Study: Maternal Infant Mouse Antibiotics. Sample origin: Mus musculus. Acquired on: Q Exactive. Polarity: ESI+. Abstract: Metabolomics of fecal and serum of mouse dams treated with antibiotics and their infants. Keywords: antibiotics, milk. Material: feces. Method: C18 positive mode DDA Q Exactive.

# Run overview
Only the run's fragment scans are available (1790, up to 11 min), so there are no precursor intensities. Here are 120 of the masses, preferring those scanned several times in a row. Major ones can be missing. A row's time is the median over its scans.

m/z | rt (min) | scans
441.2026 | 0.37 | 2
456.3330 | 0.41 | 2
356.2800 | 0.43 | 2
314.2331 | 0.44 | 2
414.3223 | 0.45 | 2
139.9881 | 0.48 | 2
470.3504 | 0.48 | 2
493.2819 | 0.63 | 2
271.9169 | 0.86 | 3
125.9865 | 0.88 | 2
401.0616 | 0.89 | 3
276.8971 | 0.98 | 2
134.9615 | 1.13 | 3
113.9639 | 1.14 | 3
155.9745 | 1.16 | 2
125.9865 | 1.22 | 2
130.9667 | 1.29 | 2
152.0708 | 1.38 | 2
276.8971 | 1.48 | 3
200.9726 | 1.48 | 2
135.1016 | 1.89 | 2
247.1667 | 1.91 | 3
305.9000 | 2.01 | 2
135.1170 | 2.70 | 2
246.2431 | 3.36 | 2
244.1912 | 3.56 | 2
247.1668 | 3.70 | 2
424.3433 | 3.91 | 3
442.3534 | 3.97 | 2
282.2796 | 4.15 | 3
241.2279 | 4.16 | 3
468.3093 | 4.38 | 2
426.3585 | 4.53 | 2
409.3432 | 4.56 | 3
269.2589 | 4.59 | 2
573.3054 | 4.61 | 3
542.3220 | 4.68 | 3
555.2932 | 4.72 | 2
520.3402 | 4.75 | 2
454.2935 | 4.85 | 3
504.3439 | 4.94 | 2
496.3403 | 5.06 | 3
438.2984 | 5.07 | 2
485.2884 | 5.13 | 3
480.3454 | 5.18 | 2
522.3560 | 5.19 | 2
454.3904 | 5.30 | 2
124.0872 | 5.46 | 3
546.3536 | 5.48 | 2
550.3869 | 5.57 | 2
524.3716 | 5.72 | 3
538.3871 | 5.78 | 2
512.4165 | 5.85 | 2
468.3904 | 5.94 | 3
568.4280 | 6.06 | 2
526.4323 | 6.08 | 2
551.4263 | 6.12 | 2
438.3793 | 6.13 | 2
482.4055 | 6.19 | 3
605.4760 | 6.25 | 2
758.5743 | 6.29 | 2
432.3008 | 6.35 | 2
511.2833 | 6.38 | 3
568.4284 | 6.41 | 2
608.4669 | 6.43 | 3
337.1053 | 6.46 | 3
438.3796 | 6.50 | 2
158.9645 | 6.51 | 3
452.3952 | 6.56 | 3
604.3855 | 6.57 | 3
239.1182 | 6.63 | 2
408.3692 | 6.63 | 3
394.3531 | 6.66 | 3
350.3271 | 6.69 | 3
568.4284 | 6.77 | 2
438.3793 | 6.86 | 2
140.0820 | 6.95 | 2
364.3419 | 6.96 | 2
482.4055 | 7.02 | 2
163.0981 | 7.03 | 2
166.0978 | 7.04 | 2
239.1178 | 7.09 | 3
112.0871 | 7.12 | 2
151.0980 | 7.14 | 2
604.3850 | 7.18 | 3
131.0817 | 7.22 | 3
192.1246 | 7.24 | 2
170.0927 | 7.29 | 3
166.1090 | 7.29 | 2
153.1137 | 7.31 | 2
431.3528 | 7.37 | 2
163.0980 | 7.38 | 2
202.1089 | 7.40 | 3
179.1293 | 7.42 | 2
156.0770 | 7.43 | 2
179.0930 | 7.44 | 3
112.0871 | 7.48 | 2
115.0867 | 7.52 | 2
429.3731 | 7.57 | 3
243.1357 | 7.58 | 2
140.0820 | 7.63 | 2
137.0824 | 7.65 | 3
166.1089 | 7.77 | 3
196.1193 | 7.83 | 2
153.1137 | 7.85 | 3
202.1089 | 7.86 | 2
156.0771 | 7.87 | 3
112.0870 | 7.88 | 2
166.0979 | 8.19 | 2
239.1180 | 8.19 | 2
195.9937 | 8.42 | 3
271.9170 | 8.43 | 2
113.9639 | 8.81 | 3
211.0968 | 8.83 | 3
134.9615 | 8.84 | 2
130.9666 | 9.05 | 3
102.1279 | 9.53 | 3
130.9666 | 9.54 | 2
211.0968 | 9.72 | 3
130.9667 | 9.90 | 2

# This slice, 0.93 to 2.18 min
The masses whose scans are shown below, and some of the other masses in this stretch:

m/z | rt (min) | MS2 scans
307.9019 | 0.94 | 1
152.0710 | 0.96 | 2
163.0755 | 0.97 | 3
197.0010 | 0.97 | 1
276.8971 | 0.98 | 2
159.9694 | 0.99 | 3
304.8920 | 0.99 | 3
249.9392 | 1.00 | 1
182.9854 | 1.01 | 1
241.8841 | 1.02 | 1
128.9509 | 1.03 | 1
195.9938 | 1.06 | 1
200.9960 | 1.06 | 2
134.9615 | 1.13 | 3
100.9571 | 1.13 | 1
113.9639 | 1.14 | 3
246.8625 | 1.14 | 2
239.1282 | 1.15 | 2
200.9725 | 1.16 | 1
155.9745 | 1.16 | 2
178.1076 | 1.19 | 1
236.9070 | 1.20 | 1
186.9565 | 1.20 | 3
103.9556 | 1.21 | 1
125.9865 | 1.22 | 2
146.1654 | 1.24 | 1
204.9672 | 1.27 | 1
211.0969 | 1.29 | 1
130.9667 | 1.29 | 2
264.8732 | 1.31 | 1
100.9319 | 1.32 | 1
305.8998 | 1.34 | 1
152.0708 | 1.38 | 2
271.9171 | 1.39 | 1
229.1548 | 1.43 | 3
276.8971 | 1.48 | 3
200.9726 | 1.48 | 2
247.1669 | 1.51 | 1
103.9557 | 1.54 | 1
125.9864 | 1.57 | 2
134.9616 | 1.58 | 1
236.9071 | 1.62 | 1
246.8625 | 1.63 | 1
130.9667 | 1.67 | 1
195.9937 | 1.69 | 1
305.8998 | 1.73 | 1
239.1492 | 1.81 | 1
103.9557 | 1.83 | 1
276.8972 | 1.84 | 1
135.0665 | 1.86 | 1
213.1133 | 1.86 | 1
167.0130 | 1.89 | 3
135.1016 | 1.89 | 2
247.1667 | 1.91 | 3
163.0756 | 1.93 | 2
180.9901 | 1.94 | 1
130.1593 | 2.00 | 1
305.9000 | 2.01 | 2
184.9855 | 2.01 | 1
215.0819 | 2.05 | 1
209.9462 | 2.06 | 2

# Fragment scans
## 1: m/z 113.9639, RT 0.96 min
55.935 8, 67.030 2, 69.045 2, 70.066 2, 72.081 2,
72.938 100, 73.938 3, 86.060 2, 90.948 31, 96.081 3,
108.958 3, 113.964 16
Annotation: Reads as iron adduct ion (FeC2H4NO+).

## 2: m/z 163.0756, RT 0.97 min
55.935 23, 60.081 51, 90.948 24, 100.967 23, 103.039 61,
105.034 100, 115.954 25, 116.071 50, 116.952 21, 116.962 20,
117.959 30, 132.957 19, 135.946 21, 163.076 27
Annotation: Likely formula C10H10O2 ([M+H]+, ion C10H11O2+).

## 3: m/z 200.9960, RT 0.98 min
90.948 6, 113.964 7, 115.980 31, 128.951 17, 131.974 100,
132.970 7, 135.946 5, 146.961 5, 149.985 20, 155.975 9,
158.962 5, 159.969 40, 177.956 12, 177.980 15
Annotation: Reads as inorganic or metal-containing ion.

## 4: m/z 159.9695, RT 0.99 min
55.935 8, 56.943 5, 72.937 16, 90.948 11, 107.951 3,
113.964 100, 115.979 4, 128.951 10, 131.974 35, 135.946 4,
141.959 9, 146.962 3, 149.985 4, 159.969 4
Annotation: Reads as inorganic or metal-containing ion.

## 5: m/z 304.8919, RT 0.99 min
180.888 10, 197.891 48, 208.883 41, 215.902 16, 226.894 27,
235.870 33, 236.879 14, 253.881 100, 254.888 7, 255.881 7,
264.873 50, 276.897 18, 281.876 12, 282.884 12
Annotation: Reads as inorganic or metal-containing ion.

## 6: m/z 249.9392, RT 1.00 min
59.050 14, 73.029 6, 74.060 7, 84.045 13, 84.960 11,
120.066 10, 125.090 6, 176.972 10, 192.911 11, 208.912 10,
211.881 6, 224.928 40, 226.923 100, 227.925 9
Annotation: Reads as inorganic or metal-containing ion.

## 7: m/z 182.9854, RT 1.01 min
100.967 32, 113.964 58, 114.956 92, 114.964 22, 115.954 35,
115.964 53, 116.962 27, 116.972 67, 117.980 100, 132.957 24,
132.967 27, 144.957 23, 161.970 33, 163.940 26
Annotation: Reads as inorganic or metal-containing ion.

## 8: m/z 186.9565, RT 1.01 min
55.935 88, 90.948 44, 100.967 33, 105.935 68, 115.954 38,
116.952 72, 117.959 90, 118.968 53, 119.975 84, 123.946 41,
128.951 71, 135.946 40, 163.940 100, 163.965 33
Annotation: Reads as inorganic or metal-containing ion.

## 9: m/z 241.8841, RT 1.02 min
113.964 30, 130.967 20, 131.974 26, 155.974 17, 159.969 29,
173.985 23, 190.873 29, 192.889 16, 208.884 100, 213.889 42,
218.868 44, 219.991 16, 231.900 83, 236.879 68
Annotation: Reads as inorganic or metal-containing ion.

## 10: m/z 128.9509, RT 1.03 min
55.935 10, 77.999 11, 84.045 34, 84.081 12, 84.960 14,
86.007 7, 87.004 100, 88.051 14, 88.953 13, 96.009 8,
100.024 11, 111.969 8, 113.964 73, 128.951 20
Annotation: Mass differences fit CO2 to 84.960. No confident formula. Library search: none.

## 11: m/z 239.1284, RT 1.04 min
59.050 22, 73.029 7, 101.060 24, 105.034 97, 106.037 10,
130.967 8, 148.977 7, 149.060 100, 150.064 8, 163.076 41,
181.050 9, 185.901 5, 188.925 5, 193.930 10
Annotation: Best ion formula, uncertain: C13H19O4+.
Peak assignments:
  181.050 = C9H9O4+ (loss of C4H10)
  163.076 = C10H11O2+ (loss of C3H8O2)
  149.060 = C9H9O2+ (loss of C4H10O2)
  105.034 = C7H5O+
  101.060 = C5H9O2+
  73.029 = C3H5O2+
  59.050 = C3H7O+

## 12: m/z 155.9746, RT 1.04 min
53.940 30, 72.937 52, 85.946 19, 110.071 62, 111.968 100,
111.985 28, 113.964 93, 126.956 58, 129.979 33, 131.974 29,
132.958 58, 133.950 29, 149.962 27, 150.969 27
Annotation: Reads as inorganic or metal-containing ion.

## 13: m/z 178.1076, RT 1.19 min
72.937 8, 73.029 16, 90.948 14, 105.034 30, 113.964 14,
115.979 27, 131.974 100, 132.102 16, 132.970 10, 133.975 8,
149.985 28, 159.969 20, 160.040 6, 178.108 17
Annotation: Best ion formula, uncertain: C7H16NO4+. Some main peaks are unassigned, so the spectrum may be mixed.

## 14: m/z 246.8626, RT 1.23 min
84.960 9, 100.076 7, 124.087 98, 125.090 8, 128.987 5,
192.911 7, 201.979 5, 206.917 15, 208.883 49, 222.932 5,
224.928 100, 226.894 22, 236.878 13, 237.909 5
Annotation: Reads as inorganic or metal-containing ion.

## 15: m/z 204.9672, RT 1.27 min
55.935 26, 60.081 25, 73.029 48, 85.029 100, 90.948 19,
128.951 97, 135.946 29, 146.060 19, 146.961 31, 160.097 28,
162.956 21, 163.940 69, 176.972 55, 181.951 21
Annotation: Mass differences fit CO to 176.972, C2H2O to 162.956. No confident formula. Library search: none.

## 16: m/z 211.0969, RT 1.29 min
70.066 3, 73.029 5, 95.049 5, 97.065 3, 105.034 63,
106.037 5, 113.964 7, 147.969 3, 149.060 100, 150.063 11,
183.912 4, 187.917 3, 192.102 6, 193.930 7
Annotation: Likely formula C11H14O4 ([M+H]+, ion C11H15O4+).
Peak assignments:
  149.060 = C9H9O2+ (loss of C2H6O2)
  105.034 = C7H5O+
  95.049 = C6H7O+
  73.029 = C3H5O2+
Chance of each structure for C11H14O4 [M+H]+:
  2-(2-Hydroxyethoxy)ethyl benzoate, O=C(OCCOCCO)c1ccccc1: 0.55
  none of these: 0.45

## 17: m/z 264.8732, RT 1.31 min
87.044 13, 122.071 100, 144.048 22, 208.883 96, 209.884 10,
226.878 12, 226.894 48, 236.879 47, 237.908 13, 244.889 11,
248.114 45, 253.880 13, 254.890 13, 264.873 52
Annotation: Mass differences fit CO to 236.879. No confident formula. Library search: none.

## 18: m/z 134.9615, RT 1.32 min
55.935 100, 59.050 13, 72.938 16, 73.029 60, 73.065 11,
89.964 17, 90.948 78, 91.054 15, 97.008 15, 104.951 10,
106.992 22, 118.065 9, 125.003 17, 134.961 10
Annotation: Reads as iron adduct ion (FeCH5NO3+).

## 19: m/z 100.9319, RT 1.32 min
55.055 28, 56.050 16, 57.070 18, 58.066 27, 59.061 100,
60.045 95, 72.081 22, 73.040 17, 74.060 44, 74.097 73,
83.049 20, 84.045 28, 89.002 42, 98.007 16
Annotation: No confident formula. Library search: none.

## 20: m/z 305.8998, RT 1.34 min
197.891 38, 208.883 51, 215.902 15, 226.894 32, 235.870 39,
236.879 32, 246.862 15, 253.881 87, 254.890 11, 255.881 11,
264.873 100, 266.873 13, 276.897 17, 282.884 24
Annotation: Reads as inorganic or metal-containing ion.

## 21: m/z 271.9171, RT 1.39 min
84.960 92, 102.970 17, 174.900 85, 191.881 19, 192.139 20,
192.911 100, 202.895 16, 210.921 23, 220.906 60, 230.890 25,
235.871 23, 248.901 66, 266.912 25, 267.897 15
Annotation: Reads as inorganic or metal-containing ion.

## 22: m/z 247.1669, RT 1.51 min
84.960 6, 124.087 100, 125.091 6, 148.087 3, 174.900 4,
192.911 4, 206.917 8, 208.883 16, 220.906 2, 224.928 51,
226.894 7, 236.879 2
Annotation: Best ion formula, uncertain: C12H19N6+.
Peak assignments:
  124.087 = C6H10N3+

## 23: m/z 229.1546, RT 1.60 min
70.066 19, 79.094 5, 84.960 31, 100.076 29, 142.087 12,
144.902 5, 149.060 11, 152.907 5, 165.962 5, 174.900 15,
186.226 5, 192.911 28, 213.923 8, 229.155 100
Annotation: Best ion formula, uncertain: C11H21N2O3+. A better scan would help confirm this.

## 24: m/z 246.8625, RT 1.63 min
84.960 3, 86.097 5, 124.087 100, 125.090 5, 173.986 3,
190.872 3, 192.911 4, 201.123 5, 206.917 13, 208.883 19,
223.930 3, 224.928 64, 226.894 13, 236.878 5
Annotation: Reads as inorganic or metal-containing ion.

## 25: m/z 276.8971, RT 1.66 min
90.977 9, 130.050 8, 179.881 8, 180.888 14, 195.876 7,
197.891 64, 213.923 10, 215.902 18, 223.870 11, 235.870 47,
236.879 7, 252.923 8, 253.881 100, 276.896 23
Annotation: Reads as inorganic or metal-containing ion.

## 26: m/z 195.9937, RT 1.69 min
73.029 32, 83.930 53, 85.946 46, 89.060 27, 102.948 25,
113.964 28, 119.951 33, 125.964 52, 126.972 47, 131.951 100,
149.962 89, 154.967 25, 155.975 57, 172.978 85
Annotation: Reads as inorganic or metal-containing ion.

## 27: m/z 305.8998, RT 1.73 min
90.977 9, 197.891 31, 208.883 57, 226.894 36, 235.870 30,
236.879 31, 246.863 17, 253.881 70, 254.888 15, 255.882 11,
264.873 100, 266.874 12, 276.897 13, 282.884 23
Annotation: Reads as inorganic or metal-containing ion.

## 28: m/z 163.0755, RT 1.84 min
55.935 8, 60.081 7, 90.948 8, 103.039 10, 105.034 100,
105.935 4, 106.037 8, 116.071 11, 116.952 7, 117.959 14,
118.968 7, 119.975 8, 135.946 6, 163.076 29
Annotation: Ion formula C10H11O2+; adduct and structure open. Possibly formed in the source.
Peak assignments:
  163.076 = C10H11O2+ (precursor)
  105.034 = C7H5O+ (loss of C3H6O)

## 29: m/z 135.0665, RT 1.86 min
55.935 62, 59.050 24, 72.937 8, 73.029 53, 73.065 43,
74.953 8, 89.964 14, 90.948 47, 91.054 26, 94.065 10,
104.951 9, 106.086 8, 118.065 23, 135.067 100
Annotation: Best ion formula, uncertain: C6H7N4+. The call may need more than this one scan. Some main peaks are unassigned, so the spectrum may be mixed.

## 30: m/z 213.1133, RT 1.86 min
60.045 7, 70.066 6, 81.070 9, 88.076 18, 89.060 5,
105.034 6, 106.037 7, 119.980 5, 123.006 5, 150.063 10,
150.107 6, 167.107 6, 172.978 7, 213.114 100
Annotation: Mass differences fit CH2O2 to 167.107, C5H8O4 to 81.070. By mass alone: 167.107 C10H15O2+, 89.060 C4H9O2+, 88.076 C4H10NO+, 81.070 C6H9+, 70.066 C4H8N+, 60.045 C2H6NO+. Commonly read as 89.060 (polyethylene glycol unit), 70.066 (proline immonium), though other structures fit. No confident formula. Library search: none.

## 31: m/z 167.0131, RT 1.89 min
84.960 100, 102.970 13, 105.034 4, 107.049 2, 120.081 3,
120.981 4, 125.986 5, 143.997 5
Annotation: Reads as inorganic or metal-containing ion.

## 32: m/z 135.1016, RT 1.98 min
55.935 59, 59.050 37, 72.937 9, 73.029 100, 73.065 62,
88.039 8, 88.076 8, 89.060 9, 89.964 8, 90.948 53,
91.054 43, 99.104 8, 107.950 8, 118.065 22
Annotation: Likely formula C6H14O3 ([M+H]+, ion C6H15O3+).
Peak assignments:
  89.060 = C4H9O2+ (loss of C2H6O)
  73.065 = C4H9O+ (loss of C2H6O2)
  73.029 = C3H5O2+
  59.050 = C3H7O+ (loss of C3H8O2)
Chance of each structure for C6H14O3 [M+H]+:
  2-(2-Ethoxyethoxy)ethanol, CCOCCOCCO: 0.34
  Diglyme, COCCOCCOC: 0.17
  1,2,6-Hexanetriol, OCCCCC(O)CO: 0.10
  none of these: 0.39

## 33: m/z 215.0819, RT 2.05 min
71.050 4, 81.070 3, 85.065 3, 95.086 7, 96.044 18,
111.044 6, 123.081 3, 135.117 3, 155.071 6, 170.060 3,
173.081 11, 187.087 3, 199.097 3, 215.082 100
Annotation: Likely formula C12H10N2O2 ([M+H]+, ion C12H11N2O2+).

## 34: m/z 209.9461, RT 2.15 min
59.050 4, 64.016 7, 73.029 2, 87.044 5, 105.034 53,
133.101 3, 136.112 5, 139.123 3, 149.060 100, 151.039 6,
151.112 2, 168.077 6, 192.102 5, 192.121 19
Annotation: No confident formula. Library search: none.

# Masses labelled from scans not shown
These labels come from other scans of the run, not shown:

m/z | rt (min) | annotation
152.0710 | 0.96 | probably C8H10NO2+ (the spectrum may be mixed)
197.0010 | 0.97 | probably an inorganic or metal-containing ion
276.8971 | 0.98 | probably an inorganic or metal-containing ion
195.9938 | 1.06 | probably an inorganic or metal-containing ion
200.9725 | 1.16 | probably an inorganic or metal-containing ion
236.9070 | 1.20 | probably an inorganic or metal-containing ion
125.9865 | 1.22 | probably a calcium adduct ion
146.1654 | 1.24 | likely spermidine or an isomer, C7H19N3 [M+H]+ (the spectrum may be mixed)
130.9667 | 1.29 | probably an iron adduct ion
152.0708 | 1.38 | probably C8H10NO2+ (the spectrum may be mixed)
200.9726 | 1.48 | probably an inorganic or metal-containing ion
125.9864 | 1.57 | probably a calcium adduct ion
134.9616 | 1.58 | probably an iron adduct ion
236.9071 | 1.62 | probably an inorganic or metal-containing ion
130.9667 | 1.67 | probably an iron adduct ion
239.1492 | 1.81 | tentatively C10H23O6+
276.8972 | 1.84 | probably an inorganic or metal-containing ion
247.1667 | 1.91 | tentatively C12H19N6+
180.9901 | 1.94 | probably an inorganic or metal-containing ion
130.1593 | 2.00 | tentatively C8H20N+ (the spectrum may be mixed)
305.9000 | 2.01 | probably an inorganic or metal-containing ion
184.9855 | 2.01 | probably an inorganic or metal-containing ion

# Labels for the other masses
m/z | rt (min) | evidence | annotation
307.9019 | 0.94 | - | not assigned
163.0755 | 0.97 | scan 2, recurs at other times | probably C10H10O2 [M+H]+ (perhaps background, or a peak's tail)
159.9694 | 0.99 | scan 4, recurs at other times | probably an inorganic or metal-containing ion (perhaps background, or a peak's tail)
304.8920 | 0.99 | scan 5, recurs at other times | probably an inorganic or metal-containing ion (perhaps background, or a peak's tail)
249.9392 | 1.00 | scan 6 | probably an inorganic or metal-containing ion
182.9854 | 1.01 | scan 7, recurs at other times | probably an inorganic or metal-containing ion (perhaps background, or a peak's tail)
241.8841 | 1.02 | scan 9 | probably an inorganic or metal-containing ion
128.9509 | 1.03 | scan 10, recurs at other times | not assigned (perhaps background, or a peak's tail)
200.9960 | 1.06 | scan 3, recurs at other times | probably an inorganic or metal-containing ion (perhaps background, or a peak's tail)
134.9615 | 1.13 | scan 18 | probably an iron adduct ion
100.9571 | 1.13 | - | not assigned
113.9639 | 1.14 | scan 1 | probably an iron adduct ion
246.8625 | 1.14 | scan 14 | probably an inorganic or metal-containing ion
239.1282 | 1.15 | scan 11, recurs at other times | tentatively C13H19O4+ (perhaps background, or a peak's tail)
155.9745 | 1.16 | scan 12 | probably an inorganic or metal-containing ion
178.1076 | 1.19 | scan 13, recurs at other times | tentatively C7H16NO4+ (the spectrum may be mixed) (perhaps background, or a peak's tail)
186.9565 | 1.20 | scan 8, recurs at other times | probably an inorganic or metal-containing ion (perhaps background, or a peak's tail)
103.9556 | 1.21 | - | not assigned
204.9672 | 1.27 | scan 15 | not assigned
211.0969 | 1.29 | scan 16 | probably C11H14O4 [M+H]+
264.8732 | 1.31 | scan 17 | not assigned
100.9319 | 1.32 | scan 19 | not assigned
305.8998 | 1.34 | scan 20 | probably an inorganic or metal-containing ion
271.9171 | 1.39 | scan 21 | probably an inorganic or metal-containing ion
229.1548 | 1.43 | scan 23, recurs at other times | tentatively C11H21N2O3+ (perhaps background, or a peak's tail)
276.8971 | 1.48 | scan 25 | probably an inorganic or metal-containing ion
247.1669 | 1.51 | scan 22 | tentatively C12H19N6+
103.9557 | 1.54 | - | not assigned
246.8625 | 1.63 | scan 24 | probably an inorganic or metal-containing ion
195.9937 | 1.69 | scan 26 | probably an inorganic or metal-containing ion
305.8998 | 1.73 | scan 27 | probably an inorganic or metal-containing ion
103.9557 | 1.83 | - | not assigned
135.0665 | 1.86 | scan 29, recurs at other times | tentatively C6H7N4+ (the spectrum may be mixed) (perhaps background, or a peak's tail)
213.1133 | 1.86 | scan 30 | not assigned
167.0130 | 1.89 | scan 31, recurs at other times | probably an inorganic or metal-containing ion (perhaps background, or a peak's tail)
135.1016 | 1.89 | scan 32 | probably C6H14O3 [M+H]+
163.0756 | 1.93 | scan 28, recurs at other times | C10H11O2+ (perhaps background, or a peak's tail)
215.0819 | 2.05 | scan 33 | probably C12H10N2O2 [M+H]+
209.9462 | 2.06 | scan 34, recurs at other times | not assigned (perhaps background, or a peak's tail)